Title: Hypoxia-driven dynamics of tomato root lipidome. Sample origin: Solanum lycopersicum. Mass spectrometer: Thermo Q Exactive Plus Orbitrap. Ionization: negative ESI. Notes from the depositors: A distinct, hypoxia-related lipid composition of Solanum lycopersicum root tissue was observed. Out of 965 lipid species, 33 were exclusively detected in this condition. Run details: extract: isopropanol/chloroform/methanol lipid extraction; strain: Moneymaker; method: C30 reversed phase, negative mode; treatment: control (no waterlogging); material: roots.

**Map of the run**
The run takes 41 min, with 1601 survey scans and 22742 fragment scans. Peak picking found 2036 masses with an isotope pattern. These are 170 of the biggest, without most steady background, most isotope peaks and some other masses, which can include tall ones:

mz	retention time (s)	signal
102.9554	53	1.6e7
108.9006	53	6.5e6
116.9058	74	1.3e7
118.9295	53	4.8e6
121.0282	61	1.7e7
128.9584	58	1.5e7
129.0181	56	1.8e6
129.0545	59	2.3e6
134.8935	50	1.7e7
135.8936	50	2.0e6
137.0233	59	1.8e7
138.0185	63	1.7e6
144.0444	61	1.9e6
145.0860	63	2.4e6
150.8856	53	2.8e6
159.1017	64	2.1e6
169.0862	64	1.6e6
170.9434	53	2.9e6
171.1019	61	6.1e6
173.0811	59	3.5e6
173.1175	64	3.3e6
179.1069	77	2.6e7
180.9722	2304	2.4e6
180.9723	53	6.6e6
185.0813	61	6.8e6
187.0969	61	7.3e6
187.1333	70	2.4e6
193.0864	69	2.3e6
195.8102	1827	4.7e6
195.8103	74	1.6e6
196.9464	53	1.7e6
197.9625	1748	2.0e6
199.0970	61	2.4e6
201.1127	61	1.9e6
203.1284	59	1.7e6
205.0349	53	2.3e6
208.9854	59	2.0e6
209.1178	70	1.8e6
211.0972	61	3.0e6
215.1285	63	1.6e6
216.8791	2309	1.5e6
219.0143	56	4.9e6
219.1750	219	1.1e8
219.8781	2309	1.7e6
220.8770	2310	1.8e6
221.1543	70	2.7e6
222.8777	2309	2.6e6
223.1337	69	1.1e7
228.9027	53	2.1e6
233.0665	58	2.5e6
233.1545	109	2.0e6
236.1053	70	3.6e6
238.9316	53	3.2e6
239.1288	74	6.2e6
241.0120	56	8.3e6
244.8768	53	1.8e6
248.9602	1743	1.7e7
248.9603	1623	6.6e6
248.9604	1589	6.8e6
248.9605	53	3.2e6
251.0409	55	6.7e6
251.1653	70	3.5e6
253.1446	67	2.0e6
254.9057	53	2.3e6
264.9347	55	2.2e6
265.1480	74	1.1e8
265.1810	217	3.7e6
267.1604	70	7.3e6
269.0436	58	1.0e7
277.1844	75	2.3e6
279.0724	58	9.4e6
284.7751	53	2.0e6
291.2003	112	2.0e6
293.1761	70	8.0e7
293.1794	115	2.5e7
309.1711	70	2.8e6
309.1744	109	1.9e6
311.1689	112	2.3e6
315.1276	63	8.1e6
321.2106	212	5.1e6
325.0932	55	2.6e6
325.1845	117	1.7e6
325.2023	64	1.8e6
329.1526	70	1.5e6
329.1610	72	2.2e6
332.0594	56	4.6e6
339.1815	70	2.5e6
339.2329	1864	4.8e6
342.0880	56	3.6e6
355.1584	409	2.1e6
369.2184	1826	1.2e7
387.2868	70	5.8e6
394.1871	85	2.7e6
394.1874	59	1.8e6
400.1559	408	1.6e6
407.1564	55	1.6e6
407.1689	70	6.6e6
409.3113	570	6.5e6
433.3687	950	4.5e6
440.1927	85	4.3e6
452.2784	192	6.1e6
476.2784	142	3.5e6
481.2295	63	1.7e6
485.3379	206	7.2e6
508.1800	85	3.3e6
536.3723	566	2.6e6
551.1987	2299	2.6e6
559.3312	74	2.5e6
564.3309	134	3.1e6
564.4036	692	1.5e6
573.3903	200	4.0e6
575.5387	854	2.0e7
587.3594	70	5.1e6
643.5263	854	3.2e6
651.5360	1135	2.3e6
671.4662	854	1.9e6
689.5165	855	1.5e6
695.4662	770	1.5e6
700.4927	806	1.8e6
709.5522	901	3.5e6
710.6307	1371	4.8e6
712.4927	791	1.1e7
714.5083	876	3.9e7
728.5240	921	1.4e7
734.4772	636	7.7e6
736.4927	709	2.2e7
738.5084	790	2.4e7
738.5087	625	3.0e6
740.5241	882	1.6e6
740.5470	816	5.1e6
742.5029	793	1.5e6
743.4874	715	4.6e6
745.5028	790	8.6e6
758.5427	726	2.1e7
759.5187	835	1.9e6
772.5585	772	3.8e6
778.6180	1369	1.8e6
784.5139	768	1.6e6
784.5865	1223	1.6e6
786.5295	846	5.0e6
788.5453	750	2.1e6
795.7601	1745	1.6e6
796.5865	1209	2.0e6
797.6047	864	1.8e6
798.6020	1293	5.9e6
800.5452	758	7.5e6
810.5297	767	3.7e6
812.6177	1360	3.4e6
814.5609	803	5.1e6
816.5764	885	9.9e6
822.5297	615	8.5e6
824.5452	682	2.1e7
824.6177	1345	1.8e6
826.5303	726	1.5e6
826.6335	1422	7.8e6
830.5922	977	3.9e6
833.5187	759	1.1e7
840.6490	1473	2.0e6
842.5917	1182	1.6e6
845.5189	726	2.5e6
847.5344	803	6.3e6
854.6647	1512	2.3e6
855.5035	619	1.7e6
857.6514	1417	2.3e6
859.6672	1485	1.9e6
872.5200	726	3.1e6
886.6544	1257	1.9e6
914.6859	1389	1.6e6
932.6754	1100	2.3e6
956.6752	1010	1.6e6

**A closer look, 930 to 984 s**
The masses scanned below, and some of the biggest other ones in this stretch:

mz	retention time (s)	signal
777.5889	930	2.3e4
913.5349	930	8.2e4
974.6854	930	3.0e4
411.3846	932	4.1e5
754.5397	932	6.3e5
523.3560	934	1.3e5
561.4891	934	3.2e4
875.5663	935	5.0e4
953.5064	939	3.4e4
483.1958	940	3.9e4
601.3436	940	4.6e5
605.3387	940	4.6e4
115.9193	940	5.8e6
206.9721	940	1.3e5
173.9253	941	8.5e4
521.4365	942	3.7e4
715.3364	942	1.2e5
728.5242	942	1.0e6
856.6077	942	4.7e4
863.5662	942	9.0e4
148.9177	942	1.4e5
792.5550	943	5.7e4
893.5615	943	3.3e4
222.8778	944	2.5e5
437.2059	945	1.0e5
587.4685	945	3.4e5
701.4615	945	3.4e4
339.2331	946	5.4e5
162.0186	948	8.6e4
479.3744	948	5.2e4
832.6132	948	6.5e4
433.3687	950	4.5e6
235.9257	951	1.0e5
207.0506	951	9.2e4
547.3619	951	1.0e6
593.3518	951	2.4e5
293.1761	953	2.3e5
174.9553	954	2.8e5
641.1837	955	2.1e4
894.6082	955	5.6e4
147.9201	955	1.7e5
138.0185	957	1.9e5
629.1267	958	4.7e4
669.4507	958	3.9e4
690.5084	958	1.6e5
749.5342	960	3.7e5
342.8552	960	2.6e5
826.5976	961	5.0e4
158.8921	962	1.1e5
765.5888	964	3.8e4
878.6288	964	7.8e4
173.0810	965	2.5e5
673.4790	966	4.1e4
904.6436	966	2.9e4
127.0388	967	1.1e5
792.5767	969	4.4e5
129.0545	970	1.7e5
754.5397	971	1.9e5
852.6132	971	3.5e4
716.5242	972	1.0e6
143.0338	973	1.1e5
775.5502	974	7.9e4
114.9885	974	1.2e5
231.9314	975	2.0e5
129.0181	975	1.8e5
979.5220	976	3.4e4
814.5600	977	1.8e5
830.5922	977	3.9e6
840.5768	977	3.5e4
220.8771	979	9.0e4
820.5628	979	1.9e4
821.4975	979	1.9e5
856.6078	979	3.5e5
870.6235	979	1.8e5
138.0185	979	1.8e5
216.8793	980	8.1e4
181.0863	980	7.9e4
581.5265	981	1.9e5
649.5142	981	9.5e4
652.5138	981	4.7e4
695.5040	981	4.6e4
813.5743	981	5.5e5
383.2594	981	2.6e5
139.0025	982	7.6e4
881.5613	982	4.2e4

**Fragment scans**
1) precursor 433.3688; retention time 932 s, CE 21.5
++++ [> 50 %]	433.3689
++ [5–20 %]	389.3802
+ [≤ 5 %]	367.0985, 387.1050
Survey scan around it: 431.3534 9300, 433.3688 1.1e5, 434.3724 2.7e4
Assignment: Composition C28H49O3-; not identified further.

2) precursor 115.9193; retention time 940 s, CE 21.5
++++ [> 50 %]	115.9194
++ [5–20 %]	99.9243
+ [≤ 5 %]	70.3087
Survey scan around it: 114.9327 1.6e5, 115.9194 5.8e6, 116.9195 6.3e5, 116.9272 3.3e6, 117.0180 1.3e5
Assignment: Likely inorganic or metal-containing ion. A better scan would help confirm this. (p = 0.78)

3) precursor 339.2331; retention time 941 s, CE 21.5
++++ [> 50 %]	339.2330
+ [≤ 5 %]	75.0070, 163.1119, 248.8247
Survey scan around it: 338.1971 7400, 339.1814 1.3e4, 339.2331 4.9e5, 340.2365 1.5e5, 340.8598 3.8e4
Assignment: Tentatively 2,2`-Methylenebis(6-tert-butyl-p-cresol), Cc1cc(Cc2cc(C)cc(C(C)(C)C)c2O)c(O)c(C(C)(C)C)c1 or a related isomer (C23H32O2, [M-H]-). (p = 0.61). Likely class: Benzene and substituted derivatives.
Ranked candidates for C23H32O2 [M-H]-: 2,2`-Methylenebis(6-tert-butyl-p-cresol), Cc1cc(Cc2cc(C)cc(C(C)(C)C)c2O)c(O)c(C(C)(C)C)c1 40%; not listed 60%
Peak formulas, by exact mass: 163.1119 C11H15O-; 339.2330 C23H31O2- precursor

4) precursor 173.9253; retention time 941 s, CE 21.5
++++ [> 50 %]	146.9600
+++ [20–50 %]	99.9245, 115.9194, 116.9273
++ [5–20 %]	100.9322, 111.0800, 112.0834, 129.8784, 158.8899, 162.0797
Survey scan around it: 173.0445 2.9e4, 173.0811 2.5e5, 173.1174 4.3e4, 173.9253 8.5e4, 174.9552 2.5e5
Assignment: Likely inorganic or metal-containing ion. (p = 0.80)

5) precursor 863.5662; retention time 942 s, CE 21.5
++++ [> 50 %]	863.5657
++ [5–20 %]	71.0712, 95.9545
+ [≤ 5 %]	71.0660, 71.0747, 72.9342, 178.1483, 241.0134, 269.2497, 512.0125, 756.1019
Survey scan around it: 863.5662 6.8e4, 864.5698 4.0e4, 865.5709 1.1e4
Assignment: Tentative composition C45H84O13P-.

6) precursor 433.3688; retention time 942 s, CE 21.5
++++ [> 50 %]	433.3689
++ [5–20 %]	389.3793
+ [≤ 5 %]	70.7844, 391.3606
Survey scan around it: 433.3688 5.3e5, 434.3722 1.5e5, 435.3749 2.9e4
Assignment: Ion C28H49O3-, likely [M-H]- of C28H50O3; structure open. (p = 1.00). Likely class: Pyrans.
Ranked candidates for C28H50O3 [M-H]-: 4-hydroxy-6-tricosylpyran-2-one, CCCCCCCCCCCCCCCCCCCCCCCc1cc(O)cc(=O)o1 49%; not listed 51%
Peak formulas, by exact mass: 389.3793 C27H49O-; 433.3689 C28H49O3- precursor

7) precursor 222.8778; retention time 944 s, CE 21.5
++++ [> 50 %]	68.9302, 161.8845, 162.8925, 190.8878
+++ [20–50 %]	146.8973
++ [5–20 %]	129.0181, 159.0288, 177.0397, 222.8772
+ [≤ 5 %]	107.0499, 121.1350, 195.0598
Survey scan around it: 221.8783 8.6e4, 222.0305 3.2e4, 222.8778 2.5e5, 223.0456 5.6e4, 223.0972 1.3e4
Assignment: Likely inorganic or metal-containing ion. (p = 0.80)

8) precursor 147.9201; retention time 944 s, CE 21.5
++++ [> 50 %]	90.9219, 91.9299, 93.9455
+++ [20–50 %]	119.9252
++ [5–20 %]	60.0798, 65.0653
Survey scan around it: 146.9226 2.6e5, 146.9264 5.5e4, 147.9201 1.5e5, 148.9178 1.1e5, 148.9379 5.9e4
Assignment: Likely inorganic or metal-containing ion. (p = 0.80)

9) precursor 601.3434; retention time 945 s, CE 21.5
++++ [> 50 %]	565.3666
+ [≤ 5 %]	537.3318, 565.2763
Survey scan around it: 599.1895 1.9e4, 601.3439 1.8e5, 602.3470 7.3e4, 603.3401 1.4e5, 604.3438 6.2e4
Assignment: Mass differences fit HCl to 565.3666. Formula candidates: C33H55Cl2O5- 0.08.

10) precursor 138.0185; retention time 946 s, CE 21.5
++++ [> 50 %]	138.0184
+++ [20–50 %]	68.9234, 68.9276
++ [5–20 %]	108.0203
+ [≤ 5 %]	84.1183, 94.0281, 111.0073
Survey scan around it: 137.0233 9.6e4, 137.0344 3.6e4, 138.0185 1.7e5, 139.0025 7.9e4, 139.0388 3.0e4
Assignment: Mass differences fit HCN to 111.0073.

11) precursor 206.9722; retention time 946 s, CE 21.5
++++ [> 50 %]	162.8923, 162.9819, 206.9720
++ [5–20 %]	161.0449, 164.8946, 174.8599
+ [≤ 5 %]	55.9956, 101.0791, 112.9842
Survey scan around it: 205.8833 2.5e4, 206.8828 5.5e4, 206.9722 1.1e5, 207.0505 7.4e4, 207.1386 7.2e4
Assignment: Likely inorganic or metal-containing ion. (p = 0.80) The spectrum may be mixed.

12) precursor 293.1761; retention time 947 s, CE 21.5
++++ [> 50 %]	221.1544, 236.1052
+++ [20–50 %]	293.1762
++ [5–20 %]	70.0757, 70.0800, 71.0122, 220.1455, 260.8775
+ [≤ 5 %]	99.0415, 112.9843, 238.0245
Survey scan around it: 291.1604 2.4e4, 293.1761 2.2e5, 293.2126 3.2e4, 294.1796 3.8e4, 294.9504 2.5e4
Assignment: Ion C17H25O4-, likely [M-H]- of C17H26O4; structure open. A better scan would help confirm this. (p = 0.92).
Peak formulas, by exact mass: 221.1544 C14H21O2-; 236.1052 C13H16O4-•; 293.1762 C17H25O4- precursor

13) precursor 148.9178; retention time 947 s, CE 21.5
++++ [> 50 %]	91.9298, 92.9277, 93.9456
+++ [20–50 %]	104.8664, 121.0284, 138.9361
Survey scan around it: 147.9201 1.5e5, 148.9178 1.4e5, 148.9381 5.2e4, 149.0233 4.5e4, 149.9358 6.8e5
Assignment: Likely inorganic or metal-containing ion. A better scan would help confirm this. (p = 0.78)

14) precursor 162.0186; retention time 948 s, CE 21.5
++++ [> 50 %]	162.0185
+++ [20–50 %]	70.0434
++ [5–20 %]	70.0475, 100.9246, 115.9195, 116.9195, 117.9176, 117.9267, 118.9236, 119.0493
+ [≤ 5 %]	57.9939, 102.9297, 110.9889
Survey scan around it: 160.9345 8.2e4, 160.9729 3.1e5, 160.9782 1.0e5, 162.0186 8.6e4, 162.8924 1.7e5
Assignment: Likely inorganic or metal-containing ion. (p = 0.80) The spectrum may be mixed.

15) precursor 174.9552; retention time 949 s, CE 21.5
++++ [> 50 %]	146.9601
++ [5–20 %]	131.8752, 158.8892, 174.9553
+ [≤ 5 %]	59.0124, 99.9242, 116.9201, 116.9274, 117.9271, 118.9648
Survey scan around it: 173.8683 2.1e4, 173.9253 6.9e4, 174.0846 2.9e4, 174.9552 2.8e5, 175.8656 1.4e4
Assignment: Likely inorganic or metal-containing ion. (p = 0.80)

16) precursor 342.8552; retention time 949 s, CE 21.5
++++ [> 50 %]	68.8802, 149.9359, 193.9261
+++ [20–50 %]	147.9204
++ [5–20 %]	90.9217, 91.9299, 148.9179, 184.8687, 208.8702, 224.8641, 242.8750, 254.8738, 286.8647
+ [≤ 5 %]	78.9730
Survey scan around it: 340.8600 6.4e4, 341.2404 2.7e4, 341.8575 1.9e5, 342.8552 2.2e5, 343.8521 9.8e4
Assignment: Likely inorganic or metal-containing ion. (p = 0.65)

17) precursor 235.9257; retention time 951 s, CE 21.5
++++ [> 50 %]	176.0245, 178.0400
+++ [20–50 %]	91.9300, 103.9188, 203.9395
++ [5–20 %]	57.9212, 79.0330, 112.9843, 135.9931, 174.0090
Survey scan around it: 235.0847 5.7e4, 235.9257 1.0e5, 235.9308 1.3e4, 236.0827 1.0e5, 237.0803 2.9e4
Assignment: Likely inorganic or metal-containing ion. A better scan would help confirm this. (p = 0.78) The spectrum may be mixed.

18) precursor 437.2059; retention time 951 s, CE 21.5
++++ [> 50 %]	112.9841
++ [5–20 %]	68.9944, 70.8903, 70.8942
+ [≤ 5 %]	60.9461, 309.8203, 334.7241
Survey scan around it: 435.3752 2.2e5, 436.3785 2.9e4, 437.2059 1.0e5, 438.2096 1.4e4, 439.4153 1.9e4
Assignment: Tentative composition C23H30N2NaO5-. This ion alone may not settle the call.

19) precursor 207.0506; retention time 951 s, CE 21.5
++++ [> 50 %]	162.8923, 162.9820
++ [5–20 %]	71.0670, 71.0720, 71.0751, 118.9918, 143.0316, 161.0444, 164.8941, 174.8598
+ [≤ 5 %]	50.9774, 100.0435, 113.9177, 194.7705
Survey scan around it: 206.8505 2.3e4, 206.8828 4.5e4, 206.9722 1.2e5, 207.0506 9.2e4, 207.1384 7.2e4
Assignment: Likely inorganic or metal-containing ion. (p = 0.80) The spectrum may be mixed.

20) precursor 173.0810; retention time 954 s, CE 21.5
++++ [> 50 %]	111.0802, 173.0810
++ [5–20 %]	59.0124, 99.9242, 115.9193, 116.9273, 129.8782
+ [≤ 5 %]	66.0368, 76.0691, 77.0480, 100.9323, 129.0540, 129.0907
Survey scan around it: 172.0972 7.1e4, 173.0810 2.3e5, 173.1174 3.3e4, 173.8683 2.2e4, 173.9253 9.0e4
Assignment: Likely inorganic or metal-containing ion. A better scan would help confirm this. (p = 0.78)

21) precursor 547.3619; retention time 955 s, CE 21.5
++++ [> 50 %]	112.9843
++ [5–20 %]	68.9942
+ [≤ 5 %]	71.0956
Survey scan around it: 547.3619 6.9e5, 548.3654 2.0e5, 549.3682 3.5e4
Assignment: This mass peaks at the same time as that of scan 6, and the two masses fit one molecule, C28H50O3, as [M-H]- there and [M+CF3COO]- here. So this ion is probably C30H50F3O5-.

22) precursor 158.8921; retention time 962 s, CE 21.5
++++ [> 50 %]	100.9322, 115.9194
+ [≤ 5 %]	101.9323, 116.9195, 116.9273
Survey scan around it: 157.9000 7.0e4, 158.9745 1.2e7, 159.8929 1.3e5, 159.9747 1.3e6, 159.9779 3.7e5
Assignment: Likely inorganic or metal-containing ion. (p = 0.80) The spectrum may be mixed.

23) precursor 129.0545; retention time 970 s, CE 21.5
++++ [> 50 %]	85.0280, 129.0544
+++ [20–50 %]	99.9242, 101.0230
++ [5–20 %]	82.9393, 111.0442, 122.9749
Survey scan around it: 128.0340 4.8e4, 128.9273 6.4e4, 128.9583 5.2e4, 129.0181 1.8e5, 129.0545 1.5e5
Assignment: No annotation. The spectrum may be mixed.

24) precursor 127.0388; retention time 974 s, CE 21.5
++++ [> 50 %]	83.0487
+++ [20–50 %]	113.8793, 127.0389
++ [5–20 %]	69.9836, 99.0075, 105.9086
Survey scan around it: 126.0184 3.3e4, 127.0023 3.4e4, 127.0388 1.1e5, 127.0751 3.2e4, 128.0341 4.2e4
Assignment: Mass differences fit C2H4 to 99.0075, CO2 to 83.0487.

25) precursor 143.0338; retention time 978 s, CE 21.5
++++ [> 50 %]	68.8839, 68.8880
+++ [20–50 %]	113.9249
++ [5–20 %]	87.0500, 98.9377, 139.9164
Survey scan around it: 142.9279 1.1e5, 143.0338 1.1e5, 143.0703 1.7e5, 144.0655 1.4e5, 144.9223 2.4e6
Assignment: Likely inorganic or metal-containing ion. A better scan would help confirm this. (p = 0.78) The spectrum may be mixed.

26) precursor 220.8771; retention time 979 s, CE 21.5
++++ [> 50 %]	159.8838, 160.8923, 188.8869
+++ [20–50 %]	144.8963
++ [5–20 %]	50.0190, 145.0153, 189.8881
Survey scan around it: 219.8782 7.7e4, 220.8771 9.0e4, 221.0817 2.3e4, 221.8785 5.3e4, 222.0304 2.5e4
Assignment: Likely inorganic or metal-containing ion. (p = 0.80)

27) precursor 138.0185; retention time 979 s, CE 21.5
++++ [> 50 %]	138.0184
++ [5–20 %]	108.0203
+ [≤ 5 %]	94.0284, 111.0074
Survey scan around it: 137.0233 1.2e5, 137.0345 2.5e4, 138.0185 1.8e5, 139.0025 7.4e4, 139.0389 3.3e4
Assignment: Likely inorganic or metal-containing ion. A better scan would help confirm this. (p = 0.78)

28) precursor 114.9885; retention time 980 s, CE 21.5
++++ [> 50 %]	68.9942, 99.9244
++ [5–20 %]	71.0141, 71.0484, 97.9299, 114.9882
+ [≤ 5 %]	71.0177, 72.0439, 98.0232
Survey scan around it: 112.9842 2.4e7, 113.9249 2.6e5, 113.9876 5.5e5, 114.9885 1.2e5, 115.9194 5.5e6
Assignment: Likely inorganic or metal-containing ion. A better scan would help confirm this. (p = 0.78) The spectrum may be mixed.

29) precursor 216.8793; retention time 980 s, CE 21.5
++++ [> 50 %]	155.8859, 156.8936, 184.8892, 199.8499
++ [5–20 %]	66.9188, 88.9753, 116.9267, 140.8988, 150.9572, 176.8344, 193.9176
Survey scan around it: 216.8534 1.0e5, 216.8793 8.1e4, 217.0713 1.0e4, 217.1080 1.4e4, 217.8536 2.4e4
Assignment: Likely inorganic or metal-containing ion. (p = 0.80) The spectrum may be mixed.

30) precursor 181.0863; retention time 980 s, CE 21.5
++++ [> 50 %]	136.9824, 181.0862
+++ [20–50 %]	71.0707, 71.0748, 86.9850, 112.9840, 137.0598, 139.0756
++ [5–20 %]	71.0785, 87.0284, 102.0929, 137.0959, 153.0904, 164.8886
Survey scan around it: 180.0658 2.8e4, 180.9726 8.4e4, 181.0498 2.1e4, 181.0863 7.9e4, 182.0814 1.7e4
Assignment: Mass differences fit C2H2O to 139.0756. The spectrum may be mixed.

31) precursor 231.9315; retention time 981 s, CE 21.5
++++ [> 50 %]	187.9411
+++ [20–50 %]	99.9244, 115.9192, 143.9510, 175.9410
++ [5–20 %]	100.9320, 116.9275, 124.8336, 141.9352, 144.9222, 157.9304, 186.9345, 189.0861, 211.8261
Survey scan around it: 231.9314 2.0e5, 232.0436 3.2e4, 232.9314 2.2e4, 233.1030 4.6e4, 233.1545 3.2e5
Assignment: Likely inorganic or metal-containing ion. (p = 0.80)

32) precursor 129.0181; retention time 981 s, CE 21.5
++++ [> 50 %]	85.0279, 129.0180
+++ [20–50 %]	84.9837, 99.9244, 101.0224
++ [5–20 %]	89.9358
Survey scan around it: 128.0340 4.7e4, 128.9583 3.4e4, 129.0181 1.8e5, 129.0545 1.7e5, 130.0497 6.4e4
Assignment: Likely inorganic or metal-containing ion. A better scan would help confirm this. (p = 0.78) The spectrum may be mixed.

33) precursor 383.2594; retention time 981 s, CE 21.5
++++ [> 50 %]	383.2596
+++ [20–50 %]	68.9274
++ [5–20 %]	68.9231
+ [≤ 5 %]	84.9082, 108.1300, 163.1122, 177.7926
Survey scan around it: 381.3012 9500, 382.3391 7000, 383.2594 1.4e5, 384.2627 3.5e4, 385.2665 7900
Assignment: Tentative composition C25H35O3-. A better scan would help confirm this.

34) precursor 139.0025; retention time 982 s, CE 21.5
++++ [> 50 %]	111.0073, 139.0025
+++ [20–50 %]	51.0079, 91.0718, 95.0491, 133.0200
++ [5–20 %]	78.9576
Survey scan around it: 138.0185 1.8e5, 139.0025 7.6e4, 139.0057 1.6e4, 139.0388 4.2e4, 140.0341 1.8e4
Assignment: Likely inorganic or metal-containing ion. A better scan would help confirm this. (p = 0.78) The spectrum may be mixed.

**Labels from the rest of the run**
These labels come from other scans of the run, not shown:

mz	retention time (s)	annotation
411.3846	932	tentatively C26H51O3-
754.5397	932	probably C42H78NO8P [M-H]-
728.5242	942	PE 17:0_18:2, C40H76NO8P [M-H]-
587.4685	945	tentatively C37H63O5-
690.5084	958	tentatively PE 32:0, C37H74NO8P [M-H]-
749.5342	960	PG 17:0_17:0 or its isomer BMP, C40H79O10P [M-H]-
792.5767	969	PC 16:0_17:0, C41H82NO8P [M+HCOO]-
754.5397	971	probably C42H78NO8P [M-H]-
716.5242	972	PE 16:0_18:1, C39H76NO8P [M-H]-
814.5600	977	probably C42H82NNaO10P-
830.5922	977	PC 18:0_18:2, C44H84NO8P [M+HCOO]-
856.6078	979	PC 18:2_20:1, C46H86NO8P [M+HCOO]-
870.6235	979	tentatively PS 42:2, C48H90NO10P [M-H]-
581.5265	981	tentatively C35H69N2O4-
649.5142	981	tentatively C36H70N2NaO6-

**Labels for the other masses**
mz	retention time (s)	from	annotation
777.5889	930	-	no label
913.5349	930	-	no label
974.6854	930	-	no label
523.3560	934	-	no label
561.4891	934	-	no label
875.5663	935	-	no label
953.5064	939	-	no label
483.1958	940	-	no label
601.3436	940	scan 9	no label
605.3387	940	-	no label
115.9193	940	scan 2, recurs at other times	probably an inorganic or metal-containing ion (perhaps background, or a peak's tail)
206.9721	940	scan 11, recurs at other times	probably an inorganic or metal-containing ion (perhaps background, or a peak's tail)
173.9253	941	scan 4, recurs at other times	probably an inorganic or metal-containing ion (perhaps background, or a peak's tail)
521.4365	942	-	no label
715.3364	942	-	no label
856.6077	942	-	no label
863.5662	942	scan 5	tentatively C45H84O13P-
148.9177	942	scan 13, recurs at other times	probably an inorganic or metal-containing ion (perhaps background, or a peak's tail)
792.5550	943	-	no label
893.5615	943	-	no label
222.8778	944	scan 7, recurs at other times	probably an inorganic or metal-containing ion (perhaps background, or a peak's tail)
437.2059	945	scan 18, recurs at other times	tentatively C23H30N2NaO5- (perhaps background, or a peak's tail)
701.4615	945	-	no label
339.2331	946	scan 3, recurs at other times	tentatively 2,2`-Methylenebis(6-tert-butyl-p-cresol) or an isomer, C23H32O2 [M-H]-, usually a lab contaminant (perhaps background, or a peak's tail)
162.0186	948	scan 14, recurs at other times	probably an inorganic or metal-containing ion (perhaps background, or a peak's tail)
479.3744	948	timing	probably [M+HCOO]- of the molecule that gives 433.3687 (C28H50O3)
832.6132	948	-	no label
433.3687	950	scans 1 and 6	probably C28H50O3 [M-H]-
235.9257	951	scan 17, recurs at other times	probably an inorganic or metal-containing ion (perhaps background, or a peak's tail)
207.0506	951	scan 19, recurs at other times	probably an inorganic or metal-containing ion (perhaps background, or a peak's tail)
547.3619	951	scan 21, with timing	probably [M+CF3COO]- of the molecule that gives 433.3687 (C28H50O3)
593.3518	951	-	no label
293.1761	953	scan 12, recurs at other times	probably C17H26O4 [M-H]- (perhaps background, or a peak's tail)
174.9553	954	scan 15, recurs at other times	probably an inorganic or metal-containing ion (perhaps background, or a peak's tail)
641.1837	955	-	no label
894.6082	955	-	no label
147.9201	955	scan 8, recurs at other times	probably an inorganic or metal-containing ion (perhaps background, or a peak's tail)
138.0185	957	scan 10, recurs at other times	no label (perhaps background, or a peak's tail)
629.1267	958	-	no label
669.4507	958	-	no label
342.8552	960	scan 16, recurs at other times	probably an inorganic or metal-containing ion (perhaps background, or a peak's tail)
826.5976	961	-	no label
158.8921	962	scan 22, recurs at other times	probably an inorganic or metal-containing ion (perhaps background, or a peak's tail)
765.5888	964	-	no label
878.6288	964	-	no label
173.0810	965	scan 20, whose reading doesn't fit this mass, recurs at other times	no label (perhaps background, or a peak's tail)
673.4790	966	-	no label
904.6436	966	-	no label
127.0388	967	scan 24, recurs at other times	no label (perhaps background, or a peak's tail)
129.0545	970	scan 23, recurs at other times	no label (perhaps background, or a peak's tail)
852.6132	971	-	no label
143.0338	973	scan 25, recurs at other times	probably an inorganic or metal-containing ion (perhaps background, or a peak's tail)
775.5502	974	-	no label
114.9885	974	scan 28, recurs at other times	probably an inorganic or metal-containing ion (perhaps background, or a peak's tail)
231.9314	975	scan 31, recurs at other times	probably an inorganic or metal-containing ion (perhaps background, or a peak's tail)
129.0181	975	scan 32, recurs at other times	probably an inorganic or metal-containing ion (perhaps background, or a peak's tail)
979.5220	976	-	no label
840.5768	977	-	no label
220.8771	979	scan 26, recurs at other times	probably an inorganic or metal-containing ion (perhaps background, or a peak's tail)
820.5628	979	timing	probably [M+Cl]- of the molecule that gives 830.5922 (PC 18:0_18:2)
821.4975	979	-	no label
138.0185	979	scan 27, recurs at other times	probably an inorganic or metal-containing ion (perhaps background, or a peak's tail)
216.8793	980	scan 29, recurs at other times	probably an inorganic or metal-containing ion (perhaps background, or a peak's tail)
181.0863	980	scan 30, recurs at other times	no label (perhaps background, or a peak's tail)
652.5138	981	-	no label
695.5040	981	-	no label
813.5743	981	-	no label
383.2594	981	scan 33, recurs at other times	tentatively C25H35O3- (perhaps background, or a peak's tail)
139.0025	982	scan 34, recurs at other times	probably an inorganic or metal-containing ion (perhaps background, or a peak's tail)
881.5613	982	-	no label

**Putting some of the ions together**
- At 950 s, 3 masses probably come from one molecule, C28H50O3: 433.3687 [M-H]-, 479.3744 [M+HCOO]- and 547.3619 [M+CF3COO]-.
- At 977 s, 2 masses probably come from one molecule, PC 18:0_18:2 (C44H84NO8P): 830.5922 [M+HCOO]- and 820.5628 [M+Cl]-.